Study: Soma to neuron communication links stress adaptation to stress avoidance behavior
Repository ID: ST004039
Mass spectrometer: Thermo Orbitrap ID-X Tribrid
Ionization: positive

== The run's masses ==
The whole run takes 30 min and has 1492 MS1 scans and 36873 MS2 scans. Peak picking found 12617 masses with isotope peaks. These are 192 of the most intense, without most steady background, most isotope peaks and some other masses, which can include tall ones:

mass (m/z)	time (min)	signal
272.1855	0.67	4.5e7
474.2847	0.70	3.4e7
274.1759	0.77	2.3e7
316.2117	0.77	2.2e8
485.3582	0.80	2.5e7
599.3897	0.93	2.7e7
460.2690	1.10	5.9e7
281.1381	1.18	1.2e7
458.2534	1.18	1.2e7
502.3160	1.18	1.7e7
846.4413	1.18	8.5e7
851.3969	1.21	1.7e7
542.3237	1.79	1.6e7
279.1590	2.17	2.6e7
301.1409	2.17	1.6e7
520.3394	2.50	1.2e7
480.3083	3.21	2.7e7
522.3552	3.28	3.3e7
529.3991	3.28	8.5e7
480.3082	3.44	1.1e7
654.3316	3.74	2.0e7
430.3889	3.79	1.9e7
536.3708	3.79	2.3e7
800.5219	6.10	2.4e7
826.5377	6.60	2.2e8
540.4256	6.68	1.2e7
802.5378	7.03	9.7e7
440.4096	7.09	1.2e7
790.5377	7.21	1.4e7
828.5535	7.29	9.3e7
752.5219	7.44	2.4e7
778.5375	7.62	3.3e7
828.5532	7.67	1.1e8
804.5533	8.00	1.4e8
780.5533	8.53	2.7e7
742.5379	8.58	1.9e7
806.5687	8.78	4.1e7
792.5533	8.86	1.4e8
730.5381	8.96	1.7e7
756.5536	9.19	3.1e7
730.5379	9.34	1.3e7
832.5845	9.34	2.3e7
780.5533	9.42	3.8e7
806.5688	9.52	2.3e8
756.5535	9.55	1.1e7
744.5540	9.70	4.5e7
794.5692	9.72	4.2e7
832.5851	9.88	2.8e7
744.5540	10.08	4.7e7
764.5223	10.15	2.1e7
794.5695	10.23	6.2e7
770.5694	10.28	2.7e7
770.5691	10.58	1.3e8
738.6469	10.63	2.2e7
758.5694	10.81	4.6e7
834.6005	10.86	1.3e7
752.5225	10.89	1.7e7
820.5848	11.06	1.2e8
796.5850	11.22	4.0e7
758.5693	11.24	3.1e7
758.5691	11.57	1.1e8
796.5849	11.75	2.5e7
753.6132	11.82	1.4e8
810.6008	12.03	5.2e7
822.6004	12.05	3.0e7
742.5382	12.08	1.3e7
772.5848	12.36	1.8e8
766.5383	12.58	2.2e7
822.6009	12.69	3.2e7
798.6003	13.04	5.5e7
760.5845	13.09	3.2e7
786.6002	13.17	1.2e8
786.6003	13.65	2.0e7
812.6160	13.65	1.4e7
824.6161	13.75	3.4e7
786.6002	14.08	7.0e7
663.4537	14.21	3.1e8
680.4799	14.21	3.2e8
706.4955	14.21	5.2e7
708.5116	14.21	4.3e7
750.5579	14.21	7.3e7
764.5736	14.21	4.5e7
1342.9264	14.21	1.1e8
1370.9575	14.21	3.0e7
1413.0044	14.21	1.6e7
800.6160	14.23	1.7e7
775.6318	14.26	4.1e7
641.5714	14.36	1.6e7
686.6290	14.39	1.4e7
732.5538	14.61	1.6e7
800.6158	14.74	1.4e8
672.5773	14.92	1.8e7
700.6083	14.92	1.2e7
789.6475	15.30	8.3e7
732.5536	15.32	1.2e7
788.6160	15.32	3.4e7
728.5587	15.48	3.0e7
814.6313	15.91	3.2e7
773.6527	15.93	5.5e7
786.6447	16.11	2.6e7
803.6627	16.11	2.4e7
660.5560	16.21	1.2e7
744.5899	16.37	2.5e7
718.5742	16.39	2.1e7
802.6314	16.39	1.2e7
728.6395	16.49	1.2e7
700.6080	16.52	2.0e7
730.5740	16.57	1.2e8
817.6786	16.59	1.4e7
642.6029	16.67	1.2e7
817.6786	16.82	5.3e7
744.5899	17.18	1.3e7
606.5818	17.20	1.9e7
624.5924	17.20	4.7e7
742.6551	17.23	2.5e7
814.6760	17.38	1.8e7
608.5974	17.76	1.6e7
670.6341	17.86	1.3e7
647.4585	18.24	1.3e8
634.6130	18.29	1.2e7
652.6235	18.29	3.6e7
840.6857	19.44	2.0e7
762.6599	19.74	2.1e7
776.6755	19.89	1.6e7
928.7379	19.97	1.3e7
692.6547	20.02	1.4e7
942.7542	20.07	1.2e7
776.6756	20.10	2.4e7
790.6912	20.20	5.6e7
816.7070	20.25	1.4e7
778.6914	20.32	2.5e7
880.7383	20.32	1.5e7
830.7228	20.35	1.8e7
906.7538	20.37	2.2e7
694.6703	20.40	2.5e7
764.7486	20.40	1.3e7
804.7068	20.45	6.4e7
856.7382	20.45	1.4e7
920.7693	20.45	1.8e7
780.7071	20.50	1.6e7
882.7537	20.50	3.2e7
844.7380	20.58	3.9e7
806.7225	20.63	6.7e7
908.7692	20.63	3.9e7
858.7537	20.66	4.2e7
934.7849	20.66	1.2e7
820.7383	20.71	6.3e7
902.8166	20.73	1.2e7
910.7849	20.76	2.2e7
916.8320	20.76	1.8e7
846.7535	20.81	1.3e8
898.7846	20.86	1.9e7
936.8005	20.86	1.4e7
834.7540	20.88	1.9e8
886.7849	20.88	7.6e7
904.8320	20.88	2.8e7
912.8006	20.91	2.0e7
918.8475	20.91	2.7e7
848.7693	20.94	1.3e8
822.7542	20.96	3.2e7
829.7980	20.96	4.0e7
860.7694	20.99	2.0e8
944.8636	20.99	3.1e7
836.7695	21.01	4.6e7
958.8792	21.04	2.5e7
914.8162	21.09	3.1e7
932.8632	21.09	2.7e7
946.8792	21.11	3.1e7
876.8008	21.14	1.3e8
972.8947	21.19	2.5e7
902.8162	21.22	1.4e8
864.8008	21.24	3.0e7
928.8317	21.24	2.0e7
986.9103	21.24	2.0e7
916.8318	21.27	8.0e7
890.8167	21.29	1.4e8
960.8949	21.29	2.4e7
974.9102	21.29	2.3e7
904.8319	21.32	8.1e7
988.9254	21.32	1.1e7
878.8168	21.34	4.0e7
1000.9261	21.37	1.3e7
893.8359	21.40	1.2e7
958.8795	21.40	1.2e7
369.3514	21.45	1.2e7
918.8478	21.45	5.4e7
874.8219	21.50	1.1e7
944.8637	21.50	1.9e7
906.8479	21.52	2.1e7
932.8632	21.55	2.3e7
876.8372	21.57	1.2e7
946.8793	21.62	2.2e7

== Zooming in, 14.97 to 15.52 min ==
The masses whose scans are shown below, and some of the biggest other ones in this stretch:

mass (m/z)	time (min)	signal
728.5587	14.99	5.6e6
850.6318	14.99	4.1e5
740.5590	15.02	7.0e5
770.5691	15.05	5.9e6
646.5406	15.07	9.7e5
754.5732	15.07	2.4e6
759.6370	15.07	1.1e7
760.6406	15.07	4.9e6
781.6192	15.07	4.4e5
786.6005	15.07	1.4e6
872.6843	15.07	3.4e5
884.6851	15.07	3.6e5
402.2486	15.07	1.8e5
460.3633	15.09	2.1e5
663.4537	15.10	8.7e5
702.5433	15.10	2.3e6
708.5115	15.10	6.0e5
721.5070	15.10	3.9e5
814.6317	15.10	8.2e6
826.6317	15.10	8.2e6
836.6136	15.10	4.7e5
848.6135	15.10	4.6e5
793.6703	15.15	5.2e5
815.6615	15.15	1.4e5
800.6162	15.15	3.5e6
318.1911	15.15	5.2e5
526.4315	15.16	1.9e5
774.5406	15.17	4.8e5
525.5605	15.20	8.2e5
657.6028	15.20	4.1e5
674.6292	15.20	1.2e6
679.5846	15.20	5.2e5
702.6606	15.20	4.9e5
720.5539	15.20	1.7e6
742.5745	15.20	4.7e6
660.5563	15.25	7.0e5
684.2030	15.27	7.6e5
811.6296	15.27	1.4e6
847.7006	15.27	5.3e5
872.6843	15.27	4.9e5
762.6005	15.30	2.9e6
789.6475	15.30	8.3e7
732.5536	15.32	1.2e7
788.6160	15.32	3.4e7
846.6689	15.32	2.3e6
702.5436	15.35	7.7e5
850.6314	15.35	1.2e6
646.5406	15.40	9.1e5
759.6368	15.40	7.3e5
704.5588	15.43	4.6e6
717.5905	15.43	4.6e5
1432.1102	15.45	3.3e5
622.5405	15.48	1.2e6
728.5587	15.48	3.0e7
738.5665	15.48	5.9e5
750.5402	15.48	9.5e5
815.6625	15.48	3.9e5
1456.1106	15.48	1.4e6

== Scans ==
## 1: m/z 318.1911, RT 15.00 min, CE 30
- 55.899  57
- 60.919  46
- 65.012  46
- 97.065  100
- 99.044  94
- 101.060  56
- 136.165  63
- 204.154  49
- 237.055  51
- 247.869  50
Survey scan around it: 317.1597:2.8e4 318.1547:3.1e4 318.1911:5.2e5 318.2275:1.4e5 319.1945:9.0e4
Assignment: The ion is C15H28NO6+. A better scan would help confirm this. Much of the strong signal is not assigned to this ion.

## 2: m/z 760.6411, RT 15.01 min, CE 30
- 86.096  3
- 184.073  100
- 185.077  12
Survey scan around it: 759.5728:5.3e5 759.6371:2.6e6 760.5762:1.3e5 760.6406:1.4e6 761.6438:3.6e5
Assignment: [M+H]+ of SM 38:1;O2, C43H87N2O6P. What was isolated is the M+1 isotope of that ion.

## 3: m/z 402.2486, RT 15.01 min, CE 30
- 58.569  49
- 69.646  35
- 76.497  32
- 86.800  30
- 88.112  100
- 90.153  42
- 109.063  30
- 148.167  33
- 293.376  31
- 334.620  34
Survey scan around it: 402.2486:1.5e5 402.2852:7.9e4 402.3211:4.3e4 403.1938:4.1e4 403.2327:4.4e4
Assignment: Best ion formula, uncertain: C20H36NO7+. Another ion of the same compound would help confirm this. Much of the strong signal is not assigned to this ion. The spectrum may be mixed.

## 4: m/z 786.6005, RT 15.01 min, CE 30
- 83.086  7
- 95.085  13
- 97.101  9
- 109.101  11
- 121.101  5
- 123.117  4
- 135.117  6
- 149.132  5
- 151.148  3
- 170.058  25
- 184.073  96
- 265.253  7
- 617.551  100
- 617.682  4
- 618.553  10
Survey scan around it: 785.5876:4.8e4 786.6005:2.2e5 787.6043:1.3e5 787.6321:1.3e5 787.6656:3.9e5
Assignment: Lipid: PC 36:2 (C44H84NO8P, [M+H]+).
Peak formulas, by exact mass: 265.253 C18H33O+ | 184.073 C5H15NO4P+ | 170.058 C4H13NO4P+ | 149.132 C11H17+ | 135.117 C10H15+ | 123.117 C9H15+ | 121.101 C9H13+ | 109.101 C8H13+ | 97.101 C7H13+ | 95.085 C7H11+ | 83.086 C6H11+

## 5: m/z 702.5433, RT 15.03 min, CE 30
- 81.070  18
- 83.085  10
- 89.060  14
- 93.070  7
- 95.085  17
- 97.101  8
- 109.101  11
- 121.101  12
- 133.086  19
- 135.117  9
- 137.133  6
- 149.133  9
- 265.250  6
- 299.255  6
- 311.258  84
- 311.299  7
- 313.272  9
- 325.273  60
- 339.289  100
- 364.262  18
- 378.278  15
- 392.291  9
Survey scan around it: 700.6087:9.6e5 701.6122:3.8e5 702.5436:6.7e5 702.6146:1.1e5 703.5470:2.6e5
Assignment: The ion is C39H77NO7P+. Likely class: Glycerophospholipids.
Peak formulas, by exact mass: 392.291 C20H43NO4P+ | 378.278 C26H36NO+ | 364.262 C25H34NO+ | 339.289 C21H39O3+ | 325.273 C20H37O3+ | 311.258 C19H35O3+ | 149.133 C11H17+ | 137.133 C10H17+ | 135.117 C10H15+ | 121.101 C9H13+ | 109.101 C8H13+ | 97.101 C7H13+ | 95.085 C7H11+ | 93.070 C7H9+ | 83.085 C6H11+ | 81.070 C6H9+

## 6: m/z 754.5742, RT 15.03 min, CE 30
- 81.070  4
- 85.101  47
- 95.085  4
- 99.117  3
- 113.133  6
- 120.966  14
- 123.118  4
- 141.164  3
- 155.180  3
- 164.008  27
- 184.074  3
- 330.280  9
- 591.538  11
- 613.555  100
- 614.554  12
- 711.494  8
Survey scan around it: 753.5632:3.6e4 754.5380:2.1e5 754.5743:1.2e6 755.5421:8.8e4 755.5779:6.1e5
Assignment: Ion C43H81NO7P+, likely [M+H]+ of C43H80NO7P; structure open. Likely class: Glycerophospholipids.
Peak formulas, by exact mass: 613.555 C41H73O3+ (C2H8NO4P lost) | 591.538 C41H69NO+• | 330.280 C22H36NO+ | 113.133 C8H17+ | 85.101 C6H13+

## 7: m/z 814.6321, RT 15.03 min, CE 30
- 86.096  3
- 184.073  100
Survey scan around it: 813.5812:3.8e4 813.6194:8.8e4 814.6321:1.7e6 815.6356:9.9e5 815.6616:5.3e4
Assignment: Ion C46H89NO8P+, likely [M+H]+ of C46H88NO8P; structure open. Likely class: Glycerophospholipids.
Peak formulas, by exact mass: 184.073 C5H15NO4P+

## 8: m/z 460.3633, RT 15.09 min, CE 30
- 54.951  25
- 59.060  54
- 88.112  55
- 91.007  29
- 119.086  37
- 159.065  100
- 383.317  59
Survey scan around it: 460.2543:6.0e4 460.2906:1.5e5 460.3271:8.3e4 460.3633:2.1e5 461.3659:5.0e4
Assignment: The ion is C25H50NO6+. Likely class: Glycerolipids.
Peak formulas, by exact mass: 159.065 C7H11O4+ | 119.086 C9H11+

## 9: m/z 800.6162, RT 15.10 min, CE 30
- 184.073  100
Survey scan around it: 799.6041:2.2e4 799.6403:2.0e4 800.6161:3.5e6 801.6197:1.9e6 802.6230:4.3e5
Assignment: Ion C45H87NO8P+, likely [M+H]+ of C45H86NO8P; structure open. Likely class: Glycerophospholipids.
Peak formulas, by exact mass: 184.073 C5H15NO4P+

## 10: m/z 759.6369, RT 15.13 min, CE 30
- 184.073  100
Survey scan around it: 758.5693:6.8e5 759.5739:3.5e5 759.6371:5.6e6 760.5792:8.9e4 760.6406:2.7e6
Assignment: sphingomyelin; SM 38:1;O2; C43H87N2O6P; [M+H]+.
Peak formulas, by exact mass: 184.073 C5H15NO4P+

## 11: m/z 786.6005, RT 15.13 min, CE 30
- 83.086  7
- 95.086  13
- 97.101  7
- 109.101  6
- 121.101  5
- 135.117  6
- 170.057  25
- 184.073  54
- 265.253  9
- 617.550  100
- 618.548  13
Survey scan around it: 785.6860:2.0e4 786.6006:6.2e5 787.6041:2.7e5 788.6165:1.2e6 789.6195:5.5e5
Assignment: Level 3: PC 36:2 | C44H84NO8P | [M+H]+.
Peak formulas, by exact mass: 617.550 C40H73O4+ (C4H12NO4P lost) | 265.253 C18H33O+ | 184.073 C5H15NO4P+ | 170.057 C4H13NO4P+ | 135.117 C10H15+ | 121.101 C9H13+ | 109.101 C8H13+ | 97.101 C7H13+ | 95.086 C7H11+ | 83.086 C6H11+

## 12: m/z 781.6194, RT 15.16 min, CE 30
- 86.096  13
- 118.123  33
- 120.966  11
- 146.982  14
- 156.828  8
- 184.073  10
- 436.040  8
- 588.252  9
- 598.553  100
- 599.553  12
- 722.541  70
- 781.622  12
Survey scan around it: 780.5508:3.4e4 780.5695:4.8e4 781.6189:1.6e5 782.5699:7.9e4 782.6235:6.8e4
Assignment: Appears at about the same time as scan 10, and the two masses fit one molecule, C43H87N2O6P, as [M+H]+ there and [M+Na]+ here. The ion is then C43H87N2NaO6P+.
Peak formulas, by exact mass: 781.622 C43H87N2NaO6P+ precursor | 146.982 C2H5NaO4P+ | 118.123 C6H16NO+ | 86.096 C5H12N+

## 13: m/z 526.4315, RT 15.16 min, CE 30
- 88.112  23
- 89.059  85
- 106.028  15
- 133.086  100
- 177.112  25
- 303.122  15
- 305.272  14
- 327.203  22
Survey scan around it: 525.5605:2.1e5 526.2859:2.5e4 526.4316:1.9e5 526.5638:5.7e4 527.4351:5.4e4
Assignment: The ion is C27H60NO8+. Likely class: Organooxygen compounds.

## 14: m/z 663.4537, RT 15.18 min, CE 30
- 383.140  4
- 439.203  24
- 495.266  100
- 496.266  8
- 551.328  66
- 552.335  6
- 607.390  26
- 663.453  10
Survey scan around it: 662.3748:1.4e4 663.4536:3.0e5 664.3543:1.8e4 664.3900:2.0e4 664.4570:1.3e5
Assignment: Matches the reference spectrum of Tris(2,4-di-tert-butylphenyl)phosphate. Formula C42H63O4P, ion [M+H]+, structure CC(C)(C)c1ccc(OP(=O)(Oc2ccc(C(C)(C)C)cc2C(C)(C)C)Oc2ccc(C(C)(C)C)cc2C(C)(C)C)c(C(C)(C)C)c1.
Peak formulas, by exact mass: 663.453 C42H64O4P+ precursor | 607.390 C38H56O4P+ (C4H8 lost) | 551.328 C34H48O4P+ (C8H16 lost) | 495.266 C30H40O4P+ (C12H24 lost) | 439.203 C26H32O4P+ | 383.140 C22H24O4P+

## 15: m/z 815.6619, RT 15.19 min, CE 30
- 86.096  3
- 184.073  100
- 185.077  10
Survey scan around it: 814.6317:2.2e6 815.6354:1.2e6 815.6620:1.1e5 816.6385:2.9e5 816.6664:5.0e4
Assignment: A weak lead: PC O-38:3, C46H88NO7P, [M+NH4]+. The spectrum may be mixed.
Peak formulas, by exact mass: 184.073 C5H15NO4P+

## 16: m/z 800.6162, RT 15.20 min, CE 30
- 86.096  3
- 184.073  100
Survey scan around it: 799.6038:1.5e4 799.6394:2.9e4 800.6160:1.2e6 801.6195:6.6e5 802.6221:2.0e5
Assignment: Ion C45H87NO8P+, likely [M+H]+ of C45H86NO8P; structure open. Likely class: Glycerophospholipids.
Peak formulas, by exact mass: 184.073 C5H15NO4P+

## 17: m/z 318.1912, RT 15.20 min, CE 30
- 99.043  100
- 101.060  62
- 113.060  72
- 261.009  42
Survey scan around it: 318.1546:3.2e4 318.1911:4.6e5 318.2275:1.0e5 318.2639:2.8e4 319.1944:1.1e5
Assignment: Best ion formula, uncertain: C15H28NO6+.
Peak formulas, by exact mass: 113.060 C6H9O2+ | 101.060 C5H9O2+ | 99.043 C5H7O2+

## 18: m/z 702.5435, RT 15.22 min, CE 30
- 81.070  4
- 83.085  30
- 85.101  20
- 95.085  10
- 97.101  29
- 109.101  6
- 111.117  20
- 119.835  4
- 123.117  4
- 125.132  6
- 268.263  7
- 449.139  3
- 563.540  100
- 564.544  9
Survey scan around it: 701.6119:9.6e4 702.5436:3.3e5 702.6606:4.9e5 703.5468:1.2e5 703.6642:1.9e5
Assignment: Best ion formula, uncertain: C39H77NO7P+. The spectrum may be mixed.
Peak formulas, by exact mass: 563.540 C37H71O3+ (C2H6NO4P lost) | 268.263 C17H34NO+ | 125.132 C9H17+ | 111.117 C8H15+ | 109.101 C8H13+ | 97.101 C7H13+ | 95.085 C7H11+ | 85.101 C6H13+ | 83.085 C6H11+ | 81.070 C6H9+

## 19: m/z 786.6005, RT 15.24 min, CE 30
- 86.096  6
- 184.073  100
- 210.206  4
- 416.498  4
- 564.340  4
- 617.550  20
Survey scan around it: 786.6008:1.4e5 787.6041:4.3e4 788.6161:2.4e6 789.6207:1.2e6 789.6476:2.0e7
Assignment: Fragments are those of a phosphatidylcholine. Mass fits PC 36:2, C44H84NO8P, as [M+H]+. Only the total of carbons and double bonds is known.
Peak formulas, by exact mass: 617.550 C40H73O4+ (C4H12NO4P lost) | 184.073 C5H15NO4P+ | 86.096 C5H12N+

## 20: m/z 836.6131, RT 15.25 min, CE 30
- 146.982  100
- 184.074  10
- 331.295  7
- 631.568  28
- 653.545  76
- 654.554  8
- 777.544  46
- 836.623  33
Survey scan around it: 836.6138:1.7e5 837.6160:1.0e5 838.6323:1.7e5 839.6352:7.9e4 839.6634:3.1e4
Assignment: [M+Na]+ of PC 38:2, C46H88NO8P. Another ion of the same compound would help confirm this.
Peak formulas, by exact mass: 654.554 C37H78NNaO4P+ (C9H10O4 lost) | 631.568 C44H73NO+• | 146.982 C2H5NaO4P+

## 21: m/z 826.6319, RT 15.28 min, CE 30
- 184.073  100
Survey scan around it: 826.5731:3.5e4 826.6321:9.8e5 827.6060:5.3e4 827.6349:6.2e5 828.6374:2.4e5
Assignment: Ion C47H89NO8P+, likely [M+H]+ of C47H88NO8P; structure open.
Peak formulas, by exact mass: 184.073 C5H15NO4P+

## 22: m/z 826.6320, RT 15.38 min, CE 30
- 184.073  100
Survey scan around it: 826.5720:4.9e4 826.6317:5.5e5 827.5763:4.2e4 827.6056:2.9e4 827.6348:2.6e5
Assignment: The ion is C47H89NO8P+. Likely class: Glycerophospholipids.
Peak formulas, by exact mass: 184.073 C5H15NO4P+

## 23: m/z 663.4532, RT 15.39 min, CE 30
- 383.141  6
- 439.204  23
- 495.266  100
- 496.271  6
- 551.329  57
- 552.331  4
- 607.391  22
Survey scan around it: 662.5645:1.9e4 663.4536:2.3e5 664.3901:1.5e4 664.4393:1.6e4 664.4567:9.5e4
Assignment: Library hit: Tris(2,4-di-tert-butylphenyl)phosphate; C42H63O4P; [M+H]+; CC(C)(C)c1ccc(OP(=O)(Oc2ccc(C(C)(C)C)cc2C(C)(C)C)Oc2ccc(C(C)(C)C)cc2C(C)(C)C)c(C(C)(C)C)c1.
Peak formulas, by exact mass: 607.391 C38H56O4P+ (C4H8 lost) | 551.329 C34H48O4P+ (C8H16 lost) | 495.266 C30H40O4P+ (C12H24 lost) | 383.141 C22H24O4P+

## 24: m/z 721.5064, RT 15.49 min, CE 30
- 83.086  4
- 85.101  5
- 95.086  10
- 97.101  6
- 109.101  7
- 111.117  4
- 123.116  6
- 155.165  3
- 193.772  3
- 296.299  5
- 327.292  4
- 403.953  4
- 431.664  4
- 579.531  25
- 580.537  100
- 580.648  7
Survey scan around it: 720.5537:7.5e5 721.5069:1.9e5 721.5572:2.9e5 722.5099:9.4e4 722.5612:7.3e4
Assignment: Low-mass fragments fit 123.116 C9H15+, 109.101 C8H13+, 97.101 C7H13+, 95.086 C7H11+, 85.101 C6H13+. The spectrum may be mixed.

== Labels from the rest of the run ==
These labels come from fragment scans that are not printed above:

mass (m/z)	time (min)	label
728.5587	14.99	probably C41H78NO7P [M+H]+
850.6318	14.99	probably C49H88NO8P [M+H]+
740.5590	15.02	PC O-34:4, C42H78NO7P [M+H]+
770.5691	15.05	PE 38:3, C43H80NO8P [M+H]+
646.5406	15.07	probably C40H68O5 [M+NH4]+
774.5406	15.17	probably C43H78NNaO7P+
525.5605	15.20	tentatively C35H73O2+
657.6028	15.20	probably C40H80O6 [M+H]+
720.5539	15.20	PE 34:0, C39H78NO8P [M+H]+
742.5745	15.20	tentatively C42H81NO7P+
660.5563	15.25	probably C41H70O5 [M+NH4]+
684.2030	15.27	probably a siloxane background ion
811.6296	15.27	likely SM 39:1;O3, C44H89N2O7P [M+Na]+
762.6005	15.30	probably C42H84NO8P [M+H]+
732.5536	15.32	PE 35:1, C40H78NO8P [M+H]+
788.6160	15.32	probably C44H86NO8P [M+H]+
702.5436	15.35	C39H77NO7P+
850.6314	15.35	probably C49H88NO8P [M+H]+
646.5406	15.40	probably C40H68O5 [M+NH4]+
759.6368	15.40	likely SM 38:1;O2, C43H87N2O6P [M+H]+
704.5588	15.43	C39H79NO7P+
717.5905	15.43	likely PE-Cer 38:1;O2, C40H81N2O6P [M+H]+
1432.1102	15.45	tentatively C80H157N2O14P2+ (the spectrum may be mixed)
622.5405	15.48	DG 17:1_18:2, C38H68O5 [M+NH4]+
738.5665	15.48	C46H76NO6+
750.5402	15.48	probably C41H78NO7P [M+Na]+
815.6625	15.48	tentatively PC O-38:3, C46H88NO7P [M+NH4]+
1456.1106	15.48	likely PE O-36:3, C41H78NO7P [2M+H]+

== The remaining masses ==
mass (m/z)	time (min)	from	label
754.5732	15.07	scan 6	probably C43H80NO7P [M+H]+
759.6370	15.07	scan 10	SM 38:1;O2, C43H87N2O6P [M+H]+
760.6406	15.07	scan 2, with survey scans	probably an isotope peak of 759.6370
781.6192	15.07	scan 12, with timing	probably [M+Na]+ of the molecule that gives 759.6370 (SM 38:1;O2)
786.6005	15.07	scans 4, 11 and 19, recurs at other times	PC 36:2, C44H84NO8P [M+H]+ (perhaps background, or a peak's tail)
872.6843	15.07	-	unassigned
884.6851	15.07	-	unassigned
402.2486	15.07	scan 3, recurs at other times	tentatively C20H36NO7+ (the spectrum may be mixed) (perhaps background, or a peak's tail)
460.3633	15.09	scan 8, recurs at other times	C25H50NO6+ (perhaps background, or a peak's tail)
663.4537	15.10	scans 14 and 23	putatively Tris(2,4-di-tert-butylphenyl)phosphate, C42H63O4P [M+H]+, usually a lab contaminant
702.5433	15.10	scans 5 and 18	C39H77NO7P+
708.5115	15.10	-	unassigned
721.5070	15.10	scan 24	unassigned
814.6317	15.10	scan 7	probably C46H88NO8P [M+H]+
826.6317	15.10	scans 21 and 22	probably C47H88NO8P [M+H]+
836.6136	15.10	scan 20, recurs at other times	likely PC 38:2, C46H88NO8P [M+Na]+ (perhaps background, or a peak's tail)
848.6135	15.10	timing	probably [M+Na]+ of the molecule that gives 826.6317 (C47H88NO8P)
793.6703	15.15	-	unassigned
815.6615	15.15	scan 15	tentatively PC O-38:3, C46H88NO7P [M+NH4]+ (the spectrum may be mixed)
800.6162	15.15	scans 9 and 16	probably C45H86NO8P [M+H]+
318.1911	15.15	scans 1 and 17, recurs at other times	probably C15H28NO6+ (the spectrum may be mixed) (perhaps background, or a peak's tail)
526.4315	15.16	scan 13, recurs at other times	C27H60NO8+ (perhaps background, or a peak's tail)
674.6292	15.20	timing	probably [M+NH4]+ of the molecule that gives 657.6028 (C40H80O6)
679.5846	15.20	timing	probably [M+Na]+ of the molecule that gives 657.6028 (C40H80O6)
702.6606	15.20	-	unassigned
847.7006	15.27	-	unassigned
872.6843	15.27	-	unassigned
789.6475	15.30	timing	probably [M+H]+ of the molecule that gives 811.6296 (likely SM 39:1;O3)
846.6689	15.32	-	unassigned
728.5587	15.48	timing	probably [M+H]+ of the molecule that gives 750.5402 (C41H78NO7P)

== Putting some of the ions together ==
- At 15.07 min, 2 masses probably come from one molecule, SM 38:1;O2 (C43H87N2O6P): 759.6370 [M+H]+ and 781.6192 [M+Na]+.
- At 15.10 min, 2 masses probably come from one molecule, C47H88NO8P: 826.6317 [M+H]+ and 848.6135 [M+Na]+.
- At 15.20 min, 3 masses probably come from one molecule, C40H80O6: 657.6028 [M+H]+, 679.5846 [M+Na]+ and 674.6292 [M+NH4]+.
- At 15.27 min, 2 masses probably come from one molecule, likely SM 39:1;O3 (C44H89N2O7P): 811.6296 [M+Na]+ and 789.6475 [M+H]+.
- At 15.48 min, 2 masses probably come from one molecule, C41H78NO7P: 750.5402 [M+Na]+ and 728.5587 [M+H]+.